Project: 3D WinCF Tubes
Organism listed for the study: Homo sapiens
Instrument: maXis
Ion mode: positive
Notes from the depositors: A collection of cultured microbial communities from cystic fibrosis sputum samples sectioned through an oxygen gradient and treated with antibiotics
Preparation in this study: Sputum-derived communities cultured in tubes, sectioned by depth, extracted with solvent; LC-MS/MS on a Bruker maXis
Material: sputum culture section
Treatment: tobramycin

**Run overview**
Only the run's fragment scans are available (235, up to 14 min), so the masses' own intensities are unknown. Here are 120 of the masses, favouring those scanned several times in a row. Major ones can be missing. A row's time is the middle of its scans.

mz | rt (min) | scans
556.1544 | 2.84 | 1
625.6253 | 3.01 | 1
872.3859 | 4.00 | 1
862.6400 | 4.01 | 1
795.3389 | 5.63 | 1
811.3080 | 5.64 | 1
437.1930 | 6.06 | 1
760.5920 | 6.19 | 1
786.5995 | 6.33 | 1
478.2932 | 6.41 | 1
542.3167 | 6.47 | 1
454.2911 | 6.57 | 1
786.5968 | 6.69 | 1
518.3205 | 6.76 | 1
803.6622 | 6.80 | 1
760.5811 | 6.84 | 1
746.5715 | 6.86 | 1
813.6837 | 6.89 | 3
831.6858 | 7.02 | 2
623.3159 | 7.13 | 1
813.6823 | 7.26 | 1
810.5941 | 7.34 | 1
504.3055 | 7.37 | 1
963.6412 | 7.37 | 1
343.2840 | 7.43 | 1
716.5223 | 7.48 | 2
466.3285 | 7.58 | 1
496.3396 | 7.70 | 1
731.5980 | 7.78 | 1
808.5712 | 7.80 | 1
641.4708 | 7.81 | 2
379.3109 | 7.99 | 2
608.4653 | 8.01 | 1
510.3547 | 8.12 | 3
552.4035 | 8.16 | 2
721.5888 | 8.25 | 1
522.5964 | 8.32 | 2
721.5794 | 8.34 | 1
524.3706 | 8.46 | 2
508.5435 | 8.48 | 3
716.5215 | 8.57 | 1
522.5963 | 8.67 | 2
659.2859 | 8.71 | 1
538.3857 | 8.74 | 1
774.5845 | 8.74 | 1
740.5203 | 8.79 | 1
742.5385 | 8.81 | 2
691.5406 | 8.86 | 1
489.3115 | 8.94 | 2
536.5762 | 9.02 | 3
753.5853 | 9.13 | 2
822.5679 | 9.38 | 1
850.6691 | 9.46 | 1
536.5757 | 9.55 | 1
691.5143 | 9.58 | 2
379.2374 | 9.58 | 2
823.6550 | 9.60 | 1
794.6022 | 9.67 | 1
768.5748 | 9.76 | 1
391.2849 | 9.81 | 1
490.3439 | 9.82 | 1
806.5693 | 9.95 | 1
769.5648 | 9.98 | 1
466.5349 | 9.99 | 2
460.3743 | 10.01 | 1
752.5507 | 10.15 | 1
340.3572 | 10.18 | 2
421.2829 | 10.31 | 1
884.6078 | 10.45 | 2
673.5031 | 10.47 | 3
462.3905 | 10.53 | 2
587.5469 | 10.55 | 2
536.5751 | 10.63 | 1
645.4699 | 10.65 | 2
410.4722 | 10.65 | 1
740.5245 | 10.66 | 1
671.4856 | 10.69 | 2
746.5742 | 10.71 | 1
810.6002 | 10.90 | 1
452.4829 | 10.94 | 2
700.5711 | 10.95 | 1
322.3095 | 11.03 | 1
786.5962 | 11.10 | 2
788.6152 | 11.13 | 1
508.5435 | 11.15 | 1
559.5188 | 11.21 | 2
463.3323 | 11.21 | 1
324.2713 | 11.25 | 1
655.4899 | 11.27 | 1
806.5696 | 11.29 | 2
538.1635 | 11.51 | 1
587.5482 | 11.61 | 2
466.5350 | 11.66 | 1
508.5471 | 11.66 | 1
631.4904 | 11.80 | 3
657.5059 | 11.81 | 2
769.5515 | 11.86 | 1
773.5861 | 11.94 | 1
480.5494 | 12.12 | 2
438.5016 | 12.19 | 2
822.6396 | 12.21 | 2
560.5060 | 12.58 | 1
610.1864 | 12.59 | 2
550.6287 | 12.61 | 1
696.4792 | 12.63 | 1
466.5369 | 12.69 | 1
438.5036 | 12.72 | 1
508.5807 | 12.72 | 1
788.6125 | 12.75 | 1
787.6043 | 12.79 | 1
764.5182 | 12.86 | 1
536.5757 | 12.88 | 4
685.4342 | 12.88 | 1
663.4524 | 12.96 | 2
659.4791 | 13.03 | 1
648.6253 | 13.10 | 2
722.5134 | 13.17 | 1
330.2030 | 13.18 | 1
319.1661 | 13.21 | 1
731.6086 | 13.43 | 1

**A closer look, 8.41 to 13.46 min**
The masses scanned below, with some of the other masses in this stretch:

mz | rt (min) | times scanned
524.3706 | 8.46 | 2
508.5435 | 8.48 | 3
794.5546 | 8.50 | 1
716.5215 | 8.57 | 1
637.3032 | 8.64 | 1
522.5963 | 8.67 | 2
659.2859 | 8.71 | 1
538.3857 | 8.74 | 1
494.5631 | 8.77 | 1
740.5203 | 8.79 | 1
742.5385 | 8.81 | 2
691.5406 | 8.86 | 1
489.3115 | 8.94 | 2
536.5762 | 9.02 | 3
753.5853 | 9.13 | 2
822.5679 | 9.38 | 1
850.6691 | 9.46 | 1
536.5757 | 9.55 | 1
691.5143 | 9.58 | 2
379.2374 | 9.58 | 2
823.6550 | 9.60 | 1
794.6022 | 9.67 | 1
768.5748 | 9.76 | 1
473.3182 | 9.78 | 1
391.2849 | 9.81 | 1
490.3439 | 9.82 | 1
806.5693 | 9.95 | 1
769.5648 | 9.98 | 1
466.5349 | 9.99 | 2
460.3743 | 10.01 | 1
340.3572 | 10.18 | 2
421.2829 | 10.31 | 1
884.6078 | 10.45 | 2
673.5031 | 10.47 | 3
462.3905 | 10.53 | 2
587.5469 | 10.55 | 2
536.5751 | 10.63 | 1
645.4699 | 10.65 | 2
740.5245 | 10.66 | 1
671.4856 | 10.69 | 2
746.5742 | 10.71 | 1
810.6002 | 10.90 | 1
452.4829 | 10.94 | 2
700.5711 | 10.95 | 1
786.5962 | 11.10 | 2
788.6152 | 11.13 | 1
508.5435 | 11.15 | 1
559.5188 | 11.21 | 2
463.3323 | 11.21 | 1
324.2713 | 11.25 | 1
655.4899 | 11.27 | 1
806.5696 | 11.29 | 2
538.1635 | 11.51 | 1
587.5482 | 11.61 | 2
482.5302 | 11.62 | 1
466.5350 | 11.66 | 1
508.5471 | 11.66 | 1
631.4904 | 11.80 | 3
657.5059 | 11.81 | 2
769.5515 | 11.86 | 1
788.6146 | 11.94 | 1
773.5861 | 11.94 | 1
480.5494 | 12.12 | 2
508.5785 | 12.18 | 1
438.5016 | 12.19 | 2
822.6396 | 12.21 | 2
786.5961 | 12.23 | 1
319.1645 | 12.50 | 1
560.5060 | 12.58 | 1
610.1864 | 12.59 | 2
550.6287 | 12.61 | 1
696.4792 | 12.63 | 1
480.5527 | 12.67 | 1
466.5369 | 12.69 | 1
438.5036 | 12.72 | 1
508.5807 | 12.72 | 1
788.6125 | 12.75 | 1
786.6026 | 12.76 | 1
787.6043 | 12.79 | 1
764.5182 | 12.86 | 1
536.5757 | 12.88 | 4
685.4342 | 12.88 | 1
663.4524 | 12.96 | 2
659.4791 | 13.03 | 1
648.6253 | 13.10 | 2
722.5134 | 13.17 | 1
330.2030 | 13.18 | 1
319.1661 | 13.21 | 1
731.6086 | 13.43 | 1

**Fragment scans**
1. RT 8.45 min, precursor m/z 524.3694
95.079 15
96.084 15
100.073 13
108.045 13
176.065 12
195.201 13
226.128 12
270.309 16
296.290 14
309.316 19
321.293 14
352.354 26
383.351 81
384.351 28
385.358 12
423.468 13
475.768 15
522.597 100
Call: [M+H]+ of LPE 21:0, C26H54NO7P (rule-based lipid annotation). Branching and the place of the chain on the backbone are not determined.
Annotated peaks:
m/z 383.351 C24H47O3+
m/z 352.354 C23H46NO+
m/z 309.316 C21H41O+
m/z 108.045 C6H6NO+

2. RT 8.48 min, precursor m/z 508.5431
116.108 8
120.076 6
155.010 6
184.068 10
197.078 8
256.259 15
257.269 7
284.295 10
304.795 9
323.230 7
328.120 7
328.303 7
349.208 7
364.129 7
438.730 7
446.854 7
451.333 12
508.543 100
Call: Best ion formula, uncertain: C34H70NO+. A better scan would help confirm this.

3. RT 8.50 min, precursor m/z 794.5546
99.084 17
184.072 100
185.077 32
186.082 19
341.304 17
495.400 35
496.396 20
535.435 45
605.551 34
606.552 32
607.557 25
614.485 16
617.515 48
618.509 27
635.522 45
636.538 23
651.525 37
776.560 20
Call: Unknown.

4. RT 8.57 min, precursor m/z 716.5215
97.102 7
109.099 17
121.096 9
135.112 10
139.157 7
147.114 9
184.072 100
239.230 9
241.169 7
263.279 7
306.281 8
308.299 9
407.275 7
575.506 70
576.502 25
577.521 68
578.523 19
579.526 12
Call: Ion formula C39H75NO8P+; adduct and structure open. Confidence 0.99.
Annotated peaks:
m/z 577.521 C37H69O4+
m/z 575.506 C37H67O4+
m/z 407.275 C24H39O5+
m/z 97.102 C7H13+

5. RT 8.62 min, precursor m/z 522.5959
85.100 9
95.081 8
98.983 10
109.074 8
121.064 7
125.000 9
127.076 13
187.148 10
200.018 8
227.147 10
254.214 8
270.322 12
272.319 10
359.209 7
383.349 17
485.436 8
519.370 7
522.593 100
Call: Best ion formula, uncertain: C36H76N+. A better scan would help confirm this.

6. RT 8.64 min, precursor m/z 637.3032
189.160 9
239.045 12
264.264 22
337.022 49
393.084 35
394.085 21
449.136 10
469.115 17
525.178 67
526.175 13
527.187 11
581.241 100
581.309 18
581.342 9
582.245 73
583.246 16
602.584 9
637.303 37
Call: Best ion formula, uncertain: C33H51O8P2+. Confidence 0.58.
Ranked candidates for C33H50O8P2 [M+H]+:
47% CC(C)(C)c1ccc(OP2(=O)OCC3(CO2)COP(=O)(Oc2ccc(C(C)(C)C)cc2C(C)(C)C)OC3)c(C(C)(C)C)c1
53% other
Annotated peaks:
m/z 637.303 precursor
m/z 581.309 C31H51O6P2+ (C2O2 lost)
m/z 581.241 C29H43O8P2+ (C4H8 lost)
m/z 525.178 C25H35O8P2+
m/z 469.115 C21H27O8P2+
m/z 393.084 C15H23O8P2+

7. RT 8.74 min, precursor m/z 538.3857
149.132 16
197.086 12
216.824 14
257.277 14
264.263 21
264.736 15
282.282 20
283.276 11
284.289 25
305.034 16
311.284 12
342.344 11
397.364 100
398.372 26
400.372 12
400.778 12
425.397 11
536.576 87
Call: Best ion formula, uncertain: C27H57NO7P+. Some main peaks are unassigned, so the spectrum may be mixed.

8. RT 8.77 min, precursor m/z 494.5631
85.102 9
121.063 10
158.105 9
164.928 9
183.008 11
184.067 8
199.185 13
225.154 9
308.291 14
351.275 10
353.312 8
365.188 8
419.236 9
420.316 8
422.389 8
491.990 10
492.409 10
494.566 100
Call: Best ion formula, uncertain: C34H72N+. A better scan would help confirm this.

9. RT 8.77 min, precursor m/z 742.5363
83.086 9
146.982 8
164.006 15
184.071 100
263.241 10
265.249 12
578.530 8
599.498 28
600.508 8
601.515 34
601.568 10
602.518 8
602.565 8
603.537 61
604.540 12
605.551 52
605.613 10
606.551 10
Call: Ion formula C41H77NO8P+; adduct and structure open. Confidence 0.92.
Annotated peaks:
m/z 605.551 C39H73O4+
m/z 603.537 C39H71O4+
m/z 601.515 C39H69O4+
m/z 600.508 C35H71NO4P+
m/z 578.530 C40H68NO+
m/z 146.982 C4H4O4P+
m/z 83.086 C6H11+

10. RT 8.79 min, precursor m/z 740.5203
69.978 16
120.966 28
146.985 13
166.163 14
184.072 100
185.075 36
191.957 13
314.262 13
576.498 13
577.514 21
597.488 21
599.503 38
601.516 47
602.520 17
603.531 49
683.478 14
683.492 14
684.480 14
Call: Best ion formula, uncertain: C41H75NO8P+. Confidence 0.82.
Annotated peaks:
m/z 603.531 C39H71O4+
m/z 601.516 C39H69O4+
m/z 599.503 C39H67O4+
m/z 577.514 C37H69O4+
m/z 576.498 C36H66NO4+

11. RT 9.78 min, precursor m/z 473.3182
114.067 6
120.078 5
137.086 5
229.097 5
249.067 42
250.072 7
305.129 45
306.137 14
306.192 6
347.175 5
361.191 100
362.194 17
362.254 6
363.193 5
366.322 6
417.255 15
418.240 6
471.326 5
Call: Ion C29H46O3P+, likely [M+H]+ of C29H45O3P; structure open. Confidence 0.90.
Ranked candidates for C29H45O3P [M+H]+:
25% CC(C)(C)c1ccc(OP(C)(=O)Oc2ccc(C(C)(C)C)cc2C(C)(C)C)c(C(C)(C)C)c1
14% bis(2,4-ditert-butylphenyl) methyl phosphite, COP(Oc1ccc(C(C)(C)C)cc1C(C)(C)C)Oc1ccc(C(C)(C)C)cc1C(C)(C)C
11% Cc1cc(C(C)(C)C)c(OP(O)Oc2ccc(C(C)(C)C)cc2C(C)(C)C)c(C(C)(C)C)c1
50% other
Annotated peaks:
m/z 417.255 C25H38O3P+ (C4H8 lost)
m/z 361.191 C21H30O3P+
m/z 347.175 C20H28O3P+
m/z 305.129 C17H22O3P+
m/z 249.067 C13H14O3P+
m/z 229.097 C11H18O3P+

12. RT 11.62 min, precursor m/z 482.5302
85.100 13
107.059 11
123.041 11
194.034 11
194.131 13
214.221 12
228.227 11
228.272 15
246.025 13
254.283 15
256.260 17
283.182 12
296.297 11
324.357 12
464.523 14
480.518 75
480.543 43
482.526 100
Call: Small ions: 85.100 C6H13+.

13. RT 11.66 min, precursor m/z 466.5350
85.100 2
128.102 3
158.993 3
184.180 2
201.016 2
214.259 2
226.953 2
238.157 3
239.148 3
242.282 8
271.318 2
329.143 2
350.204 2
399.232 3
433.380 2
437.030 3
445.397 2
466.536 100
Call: Best ion formula, uncertain: C32H68N+.

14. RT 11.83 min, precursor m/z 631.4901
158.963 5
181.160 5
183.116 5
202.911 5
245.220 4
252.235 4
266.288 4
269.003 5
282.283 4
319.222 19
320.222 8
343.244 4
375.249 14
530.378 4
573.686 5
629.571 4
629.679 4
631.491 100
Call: Best ion formula, uncertain: C39H67O6+. A better scan would help confirm this.

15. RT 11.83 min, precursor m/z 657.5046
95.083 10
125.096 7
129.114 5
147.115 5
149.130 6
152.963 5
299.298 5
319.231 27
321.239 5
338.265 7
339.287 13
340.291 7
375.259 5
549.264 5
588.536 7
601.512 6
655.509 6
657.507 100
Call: Best ion formula, uncertain: C39H70NaO6+. This ion alone may not settle the call.

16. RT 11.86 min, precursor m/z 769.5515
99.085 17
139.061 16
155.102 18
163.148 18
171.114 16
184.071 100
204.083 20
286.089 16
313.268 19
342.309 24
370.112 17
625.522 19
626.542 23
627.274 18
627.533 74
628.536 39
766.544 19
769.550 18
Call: Small ions: 163.148 C12H19+.

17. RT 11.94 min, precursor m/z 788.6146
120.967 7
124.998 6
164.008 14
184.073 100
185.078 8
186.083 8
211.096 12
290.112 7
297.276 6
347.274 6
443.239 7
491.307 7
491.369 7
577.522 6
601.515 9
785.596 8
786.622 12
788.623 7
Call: [M+H]+ of PC 36:1, C44H86NO8P (rule-based lipid annotation).
Annotated peaks:
m/z 788.623 precursor
m/z 577.522 C37H69O4+
m/z 491.307 C25H48O7P+
m/z 347.274 C26H35+
m/z 297.276 C19H37O2+
m/z 211.096 C11H15O4+
m/z 124.998 C2H6O4P+
m/z 120.967 C2H2O4P+

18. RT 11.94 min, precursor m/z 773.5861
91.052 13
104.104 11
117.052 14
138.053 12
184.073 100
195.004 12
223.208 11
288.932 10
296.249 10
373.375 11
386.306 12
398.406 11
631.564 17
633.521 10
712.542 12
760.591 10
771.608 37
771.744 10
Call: Tentatively the lipid PC 34:3 (C42H78NO8P, [M+NH4]+). A better scan would help confirm this. Confidence 0.68.
Annotated peaks:
m/z 386.306 C25H40NO2+
m/z 373.375 C22H49N2O2+

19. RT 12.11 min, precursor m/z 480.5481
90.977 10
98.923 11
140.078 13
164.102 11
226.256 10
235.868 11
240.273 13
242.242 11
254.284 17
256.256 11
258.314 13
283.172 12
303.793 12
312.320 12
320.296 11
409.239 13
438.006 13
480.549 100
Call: Best ion formula, uncertain: C33H70N+. A better scan would help confirm this. Some main peaks are unassigned, so the spectrum may be mixed.

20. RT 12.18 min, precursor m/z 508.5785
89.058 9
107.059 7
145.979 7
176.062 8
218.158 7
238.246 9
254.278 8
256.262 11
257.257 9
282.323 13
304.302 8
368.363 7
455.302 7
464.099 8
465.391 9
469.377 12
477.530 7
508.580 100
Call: Best ion formula, uncertain: C35H74N+. A better scan would help confirm this.

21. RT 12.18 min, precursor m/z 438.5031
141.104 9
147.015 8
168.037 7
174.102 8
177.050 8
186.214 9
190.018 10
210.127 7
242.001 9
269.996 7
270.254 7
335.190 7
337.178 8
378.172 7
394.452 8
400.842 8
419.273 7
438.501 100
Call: Best ion formula, uncertain: C30H64N+. A better scan would help confirm this.

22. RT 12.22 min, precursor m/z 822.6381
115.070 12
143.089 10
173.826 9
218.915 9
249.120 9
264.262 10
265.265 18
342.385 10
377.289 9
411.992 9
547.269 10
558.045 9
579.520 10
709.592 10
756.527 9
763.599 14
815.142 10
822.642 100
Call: Best ion formula, uncertain: C46H89NNaO9+. This ion alone may not settle the call.

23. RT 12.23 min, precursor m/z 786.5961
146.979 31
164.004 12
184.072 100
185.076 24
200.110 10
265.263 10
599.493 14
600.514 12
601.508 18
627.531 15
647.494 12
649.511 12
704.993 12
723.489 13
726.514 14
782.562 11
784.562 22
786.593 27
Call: Best ion formula, uncertain: C44H85NO8P+. Confidence 0.74.
Annotated peaks:
m/z 786.593 precursor
m/z 649.511 C36H74O7P+
m/z 647.494 C36H72O7P+
m/z 627.531 C41H71O4+

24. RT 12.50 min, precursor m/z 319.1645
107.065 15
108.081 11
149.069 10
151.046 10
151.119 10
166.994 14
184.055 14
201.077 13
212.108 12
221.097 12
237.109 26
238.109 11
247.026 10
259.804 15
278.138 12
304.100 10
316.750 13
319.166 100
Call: Best ion formula, uncertain: C20H24NaO2+. This ion alone may not settle the call. Some main peaks are unassigned, so the spectrum may be mixed.

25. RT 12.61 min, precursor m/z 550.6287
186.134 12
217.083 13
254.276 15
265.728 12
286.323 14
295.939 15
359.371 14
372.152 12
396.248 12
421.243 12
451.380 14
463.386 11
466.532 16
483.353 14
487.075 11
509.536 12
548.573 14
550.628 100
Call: Best ion formula, uncertain: C38H80N+. Some main peaks are unassigned, so the spectrum may be mixed.

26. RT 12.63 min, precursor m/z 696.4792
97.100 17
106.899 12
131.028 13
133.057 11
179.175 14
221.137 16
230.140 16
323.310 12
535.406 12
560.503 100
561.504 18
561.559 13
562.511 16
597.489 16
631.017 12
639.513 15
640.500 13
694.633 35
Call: Best ion formula, uncertain: C35H71NO10P+.

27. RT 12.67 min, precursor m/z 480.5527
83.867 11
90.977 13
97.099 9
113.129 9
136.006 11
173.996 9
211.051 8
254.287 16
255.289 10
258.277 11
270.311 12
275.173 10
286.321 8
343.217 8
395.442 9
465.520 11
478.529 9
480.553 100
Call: Best ion formula, uncertain: C33H70N+. A better scan would help confirm this.

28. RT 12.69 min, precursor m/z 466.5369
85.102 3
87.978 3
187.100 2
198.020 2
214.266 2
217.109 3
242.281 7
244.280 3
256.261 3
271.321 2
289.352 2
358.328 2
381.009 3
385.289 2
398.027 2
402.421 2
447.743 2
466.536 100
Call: Best ion formula, uncertain: C32H68N+. A better scan would help confirm this.

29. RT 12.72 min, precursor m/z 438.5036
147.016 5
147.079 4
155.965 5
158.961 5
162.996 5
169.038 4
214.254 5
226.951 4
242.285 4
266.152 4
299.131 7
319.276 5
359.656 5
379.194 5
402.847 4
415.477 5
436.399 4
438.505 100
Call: Best ion formula, uncertain: C30H64N+. A better scan would help confirm this.

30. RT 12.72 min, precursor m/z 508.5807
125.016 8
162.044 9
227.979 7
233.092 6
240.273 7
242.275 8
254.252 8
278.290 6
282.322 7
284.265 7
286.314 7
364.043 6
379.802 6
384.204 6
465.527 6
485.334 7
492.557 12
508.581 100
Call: Best ion formula, uncertain: C35H74N+.

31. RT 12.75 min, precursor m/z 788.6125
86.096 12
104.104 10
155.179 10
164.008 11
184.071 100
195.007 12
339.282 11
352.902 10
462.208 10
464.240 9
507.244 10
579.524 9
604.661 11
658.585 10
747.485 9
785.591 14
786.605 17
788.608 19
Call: Fragments are those of a phosphatidylcholine. Mass fits PC 36:1, C44H86NO8P, as [M+H]+. Only the total of carbons and double bonds is known.
Annotated peaks:
m/z 788.608 precursor
m/z 658.585 C39H81NO4P+
m/z 464.240 C21H39NO8P+
m/z 155.179 C11H23+
m/z 86.096 C5H12N+

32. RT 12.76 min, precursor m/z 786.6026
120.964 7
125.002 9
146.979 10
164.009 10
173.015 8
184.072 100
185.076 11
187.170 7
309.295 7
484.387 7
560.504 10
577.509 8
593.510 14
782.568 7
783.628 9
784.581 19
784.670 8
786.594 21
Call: Ion formula C44H85NO8P+; adduct and structure open. Confidence 0.92.
Annotated peaks:
m/z 786.594 precursor
m/z 593.510 C37H69O5+
m/z 560.504 C36H66NO3+
m/z 484.387 C28H55NO3P+
m/z 187.170 C11H23O2+
m/z 164.009 C4H7NO4P+

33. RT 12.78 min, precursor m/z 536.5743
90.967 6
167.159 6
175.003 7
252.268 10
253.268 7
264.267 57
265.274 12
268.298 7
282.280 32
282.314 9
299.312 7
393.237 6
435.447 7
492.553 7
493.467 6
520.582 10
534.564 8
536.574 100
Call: [M+H]+ of C36H73NO; a weak lead is N-octadecyloctadecanamide, CCCCCCCCCCCCCCCCCCNC(=O)CCCCCCCCCCCCCCCCC or something close to it. A better scan would help confirm this. Confidence 0.62.
Annotated peaks:
m/z 536.574 precursor
m/z 492.553 C34H70N+ (C2H4O lost)
m/z 282.314 C19H40N+
m/z 282.280 C18H36NO+
m/z 268.298 C18H38N+
m/z 264.267 C18H34N+
m/z 252.268 C17H34N+

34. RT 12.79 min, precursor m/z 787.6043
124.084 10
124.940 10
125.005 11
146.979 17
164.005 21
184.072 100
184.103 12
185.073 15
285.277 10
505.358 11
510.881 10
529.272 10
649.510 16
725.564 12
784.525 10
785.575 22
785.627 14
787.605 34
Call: Best ion formula, uncertain: C44H85NO8P+. Confidence 0.83. Likely class: Glycerophospholipids. The selected precursor is its M+1 isotope peak.

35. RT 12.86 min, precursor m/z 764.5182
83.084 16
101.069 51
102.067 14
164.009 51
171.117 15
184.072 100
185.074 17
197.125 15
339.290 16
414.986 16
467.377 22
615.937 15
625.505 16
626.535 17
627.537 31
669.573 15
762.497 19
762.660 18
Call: Best ion formula, uncertain: C43H75NO8P+. Confidence 0.57.
Annotated peaks:
m/z 627.537 C41H71O4+
m/z 339.290 C21H39O3+
m/z 171.117 C13H15+
m/z 83.084 C6H11+

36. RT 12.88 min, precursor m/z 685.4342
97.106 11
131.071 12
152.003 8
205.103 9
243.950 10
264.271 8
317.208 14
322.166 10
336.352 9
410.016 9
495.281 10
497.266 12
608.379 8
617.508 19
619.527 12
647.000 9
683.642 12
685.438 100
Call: Ion formula C42H63NaO4P+; adduct and structure open. This ion alone may not settle the call.

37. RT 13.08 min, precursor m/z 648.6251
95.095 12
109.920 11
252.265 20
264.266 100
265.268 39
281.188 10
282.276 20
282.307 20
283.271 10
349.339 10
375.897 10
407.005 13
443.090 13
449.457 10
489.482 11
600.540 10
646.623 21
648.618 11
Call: Fragments are those of a ceramide. Mass fits Cer 18:1;O2/24:1, C42H81NO3, as [M+H]+. Double-bond positions are not determined.
Annotated peaks:
m/z 282.276 C18H36NO+
m/z 264.266 C18H34N+

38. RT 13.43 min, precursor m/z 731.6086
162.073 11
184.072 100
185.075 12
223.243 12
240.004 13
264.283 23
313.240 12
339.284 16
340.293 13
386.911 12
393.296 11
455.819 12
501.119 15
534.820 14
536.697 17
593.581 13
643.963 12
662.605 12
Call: Level 3: SM 36:1;O2 | C41H83N2O6P | [M+H]+. Only the total of carbons and double bonds is known.
Annotated peaks:
m/z 223.243 C16H31+

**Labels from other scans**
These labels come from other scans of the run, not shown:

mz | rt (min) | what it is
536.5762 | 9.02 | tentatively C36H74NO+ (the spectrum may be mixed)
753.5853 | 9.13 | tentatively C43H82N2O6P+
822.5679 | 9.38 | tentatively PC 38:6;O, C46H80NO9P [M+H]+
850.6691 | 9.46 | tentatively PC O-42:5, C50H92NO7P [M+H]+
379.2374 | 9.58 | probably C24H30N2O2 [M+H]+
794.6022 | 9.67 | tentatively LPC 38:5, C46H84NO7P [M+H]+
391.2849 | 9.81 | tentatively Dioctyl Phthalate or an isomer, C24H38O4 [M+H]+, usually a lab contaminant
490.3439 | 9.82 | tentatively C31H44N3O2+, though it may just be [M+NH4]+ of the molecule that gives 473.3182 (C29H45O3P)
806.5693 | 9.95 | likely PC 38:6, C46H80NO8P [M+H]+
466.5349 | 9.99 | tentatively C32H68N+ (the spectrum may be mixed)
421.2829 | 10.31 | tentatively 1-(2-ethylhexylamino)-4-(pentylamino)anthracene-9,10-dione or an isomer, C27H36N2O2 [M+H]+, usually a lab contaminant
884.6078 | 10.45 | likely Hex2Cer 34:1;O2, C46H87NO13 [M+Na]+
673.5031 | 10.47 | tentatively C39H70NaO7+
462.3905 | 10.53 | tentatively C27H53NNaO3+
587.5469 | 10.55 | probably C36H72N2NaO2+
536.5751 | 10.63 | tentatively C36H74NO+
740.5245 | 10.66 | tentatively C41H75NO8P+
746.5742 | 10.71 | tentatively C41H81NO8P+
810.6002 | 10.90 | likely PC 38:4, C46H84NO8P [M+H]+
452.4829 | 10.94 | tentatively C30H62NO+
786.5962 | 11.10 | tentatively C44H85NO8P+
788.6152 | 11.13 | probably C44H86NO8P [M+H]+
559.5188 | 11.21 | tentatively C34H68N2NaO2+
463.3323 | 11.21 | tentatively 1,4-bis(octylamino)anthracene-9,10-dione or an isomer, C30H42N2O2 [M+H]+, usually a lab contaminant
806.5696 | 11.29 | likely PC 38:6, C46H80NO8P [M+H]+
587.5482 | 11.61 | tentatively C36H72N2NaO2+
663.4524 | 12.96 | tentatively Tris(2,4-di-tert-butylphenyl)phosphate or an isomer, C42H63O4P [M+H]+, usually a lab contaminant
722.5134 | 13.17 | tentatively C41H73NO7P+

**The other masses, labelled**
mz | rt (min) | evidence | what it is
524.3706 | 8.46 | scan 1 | LPE 21:0, C26H54NO7P [M+H]+
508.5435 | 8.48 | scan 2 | tentatively C34H70NO+
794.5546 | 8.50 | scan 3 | unknown
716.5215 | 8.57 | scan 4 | C39H75NO8P+
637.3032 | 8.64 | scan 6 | tentatively C33H51O8P2+
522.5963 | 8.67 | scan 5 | tentatively C36H76N+
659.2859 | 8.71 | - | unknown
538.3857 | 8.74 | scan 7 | tentatively C27H57NO7P+ (the spectrum may be mixed)
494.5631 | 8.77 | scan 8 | tentatively C34H72N+
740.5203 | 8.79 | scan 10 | tentatively C41H75NO8P+
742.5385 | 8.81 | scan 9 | C41H77NO8P+
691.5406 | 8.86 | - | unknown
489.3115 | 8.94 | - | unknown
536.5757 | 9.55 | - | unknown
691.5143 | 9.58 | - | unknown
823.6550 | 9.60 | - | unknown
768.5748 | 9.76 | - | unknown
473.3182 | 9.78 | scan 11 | probably C29H45O3P [M+H]+
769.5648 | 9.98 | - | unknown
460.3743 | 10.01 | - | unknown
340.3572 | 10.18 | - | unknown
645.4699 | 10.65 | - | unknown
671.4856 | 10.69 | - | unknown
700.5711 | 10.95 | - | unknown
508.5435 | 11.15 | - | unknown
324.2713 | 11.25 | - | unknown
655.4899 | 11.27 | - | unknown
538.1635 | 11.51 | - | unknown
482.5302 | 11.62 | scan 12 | unknown
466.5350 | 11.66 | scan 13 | tentatively C32H68N+
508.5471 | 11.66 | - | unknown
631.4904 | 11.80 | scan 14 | tentatively C39H67O6+
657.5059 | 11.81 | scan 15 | tentatively C39H70NaO6+
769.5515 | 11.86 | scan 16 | unknown
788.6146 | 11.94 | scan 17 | PC 36:1, C44H86NO8P [M+H]+
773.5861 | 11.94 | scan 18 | tentatively PC 34:3, C42H78NO8P [M+NH4]+
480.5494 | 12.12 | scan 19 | tentatively C33H70N+ (the spectrum may be mixed)
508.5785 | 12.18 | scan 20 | tentatively C35H74N+
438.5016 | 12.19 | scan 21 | tentatively C30H64N+
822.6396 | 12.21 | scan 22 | tentatively C46H89NNaO9+
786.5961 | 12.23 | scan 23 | tentatively C44H85NO8P+
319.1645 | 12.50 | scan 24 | tentatively C20H24NaO2+ (the spectrum may be mixed)
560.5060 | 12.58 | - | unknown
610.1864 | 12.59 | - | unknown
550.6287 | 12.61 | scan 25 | tentatively C38H80N+ (the spectrum may be mixed)
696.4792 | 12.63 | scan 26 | tentatively C35H71NO10P+
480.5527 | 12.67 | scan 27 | tentatively C33H70N+
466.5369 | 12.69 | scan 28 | tentatively C32H68N+
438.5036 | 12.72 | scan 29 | tentatively C30H64N+
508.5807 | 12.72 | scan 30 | tentatively C35H74N+
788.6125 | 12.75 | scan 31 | PC 36:1, C44H86NO8P [M+H]+
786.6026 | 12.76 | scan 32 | C44H85NO8P+
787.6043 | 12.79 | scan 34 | perhaps an isotope peak of C44H85NO8P+
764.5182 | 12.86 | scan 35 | tentatively C43H75NO8P+
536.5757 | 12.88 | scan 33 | tentatively N-octadecyloctadecanamide or an isomer, C36H73NO [M+H]+, usually a lab contaminant
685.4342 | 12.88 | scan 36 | probably C42H63NaO4P+
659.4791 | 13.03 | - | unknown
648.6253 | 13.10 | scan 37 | Cer 18:1;O2/24:1, C42H81NO3 [M+H]+
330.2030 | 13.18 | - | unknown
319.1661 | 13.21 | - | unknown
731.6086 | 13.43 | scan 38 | SM 36:1;O2, C41H83N2O6P [M+H]+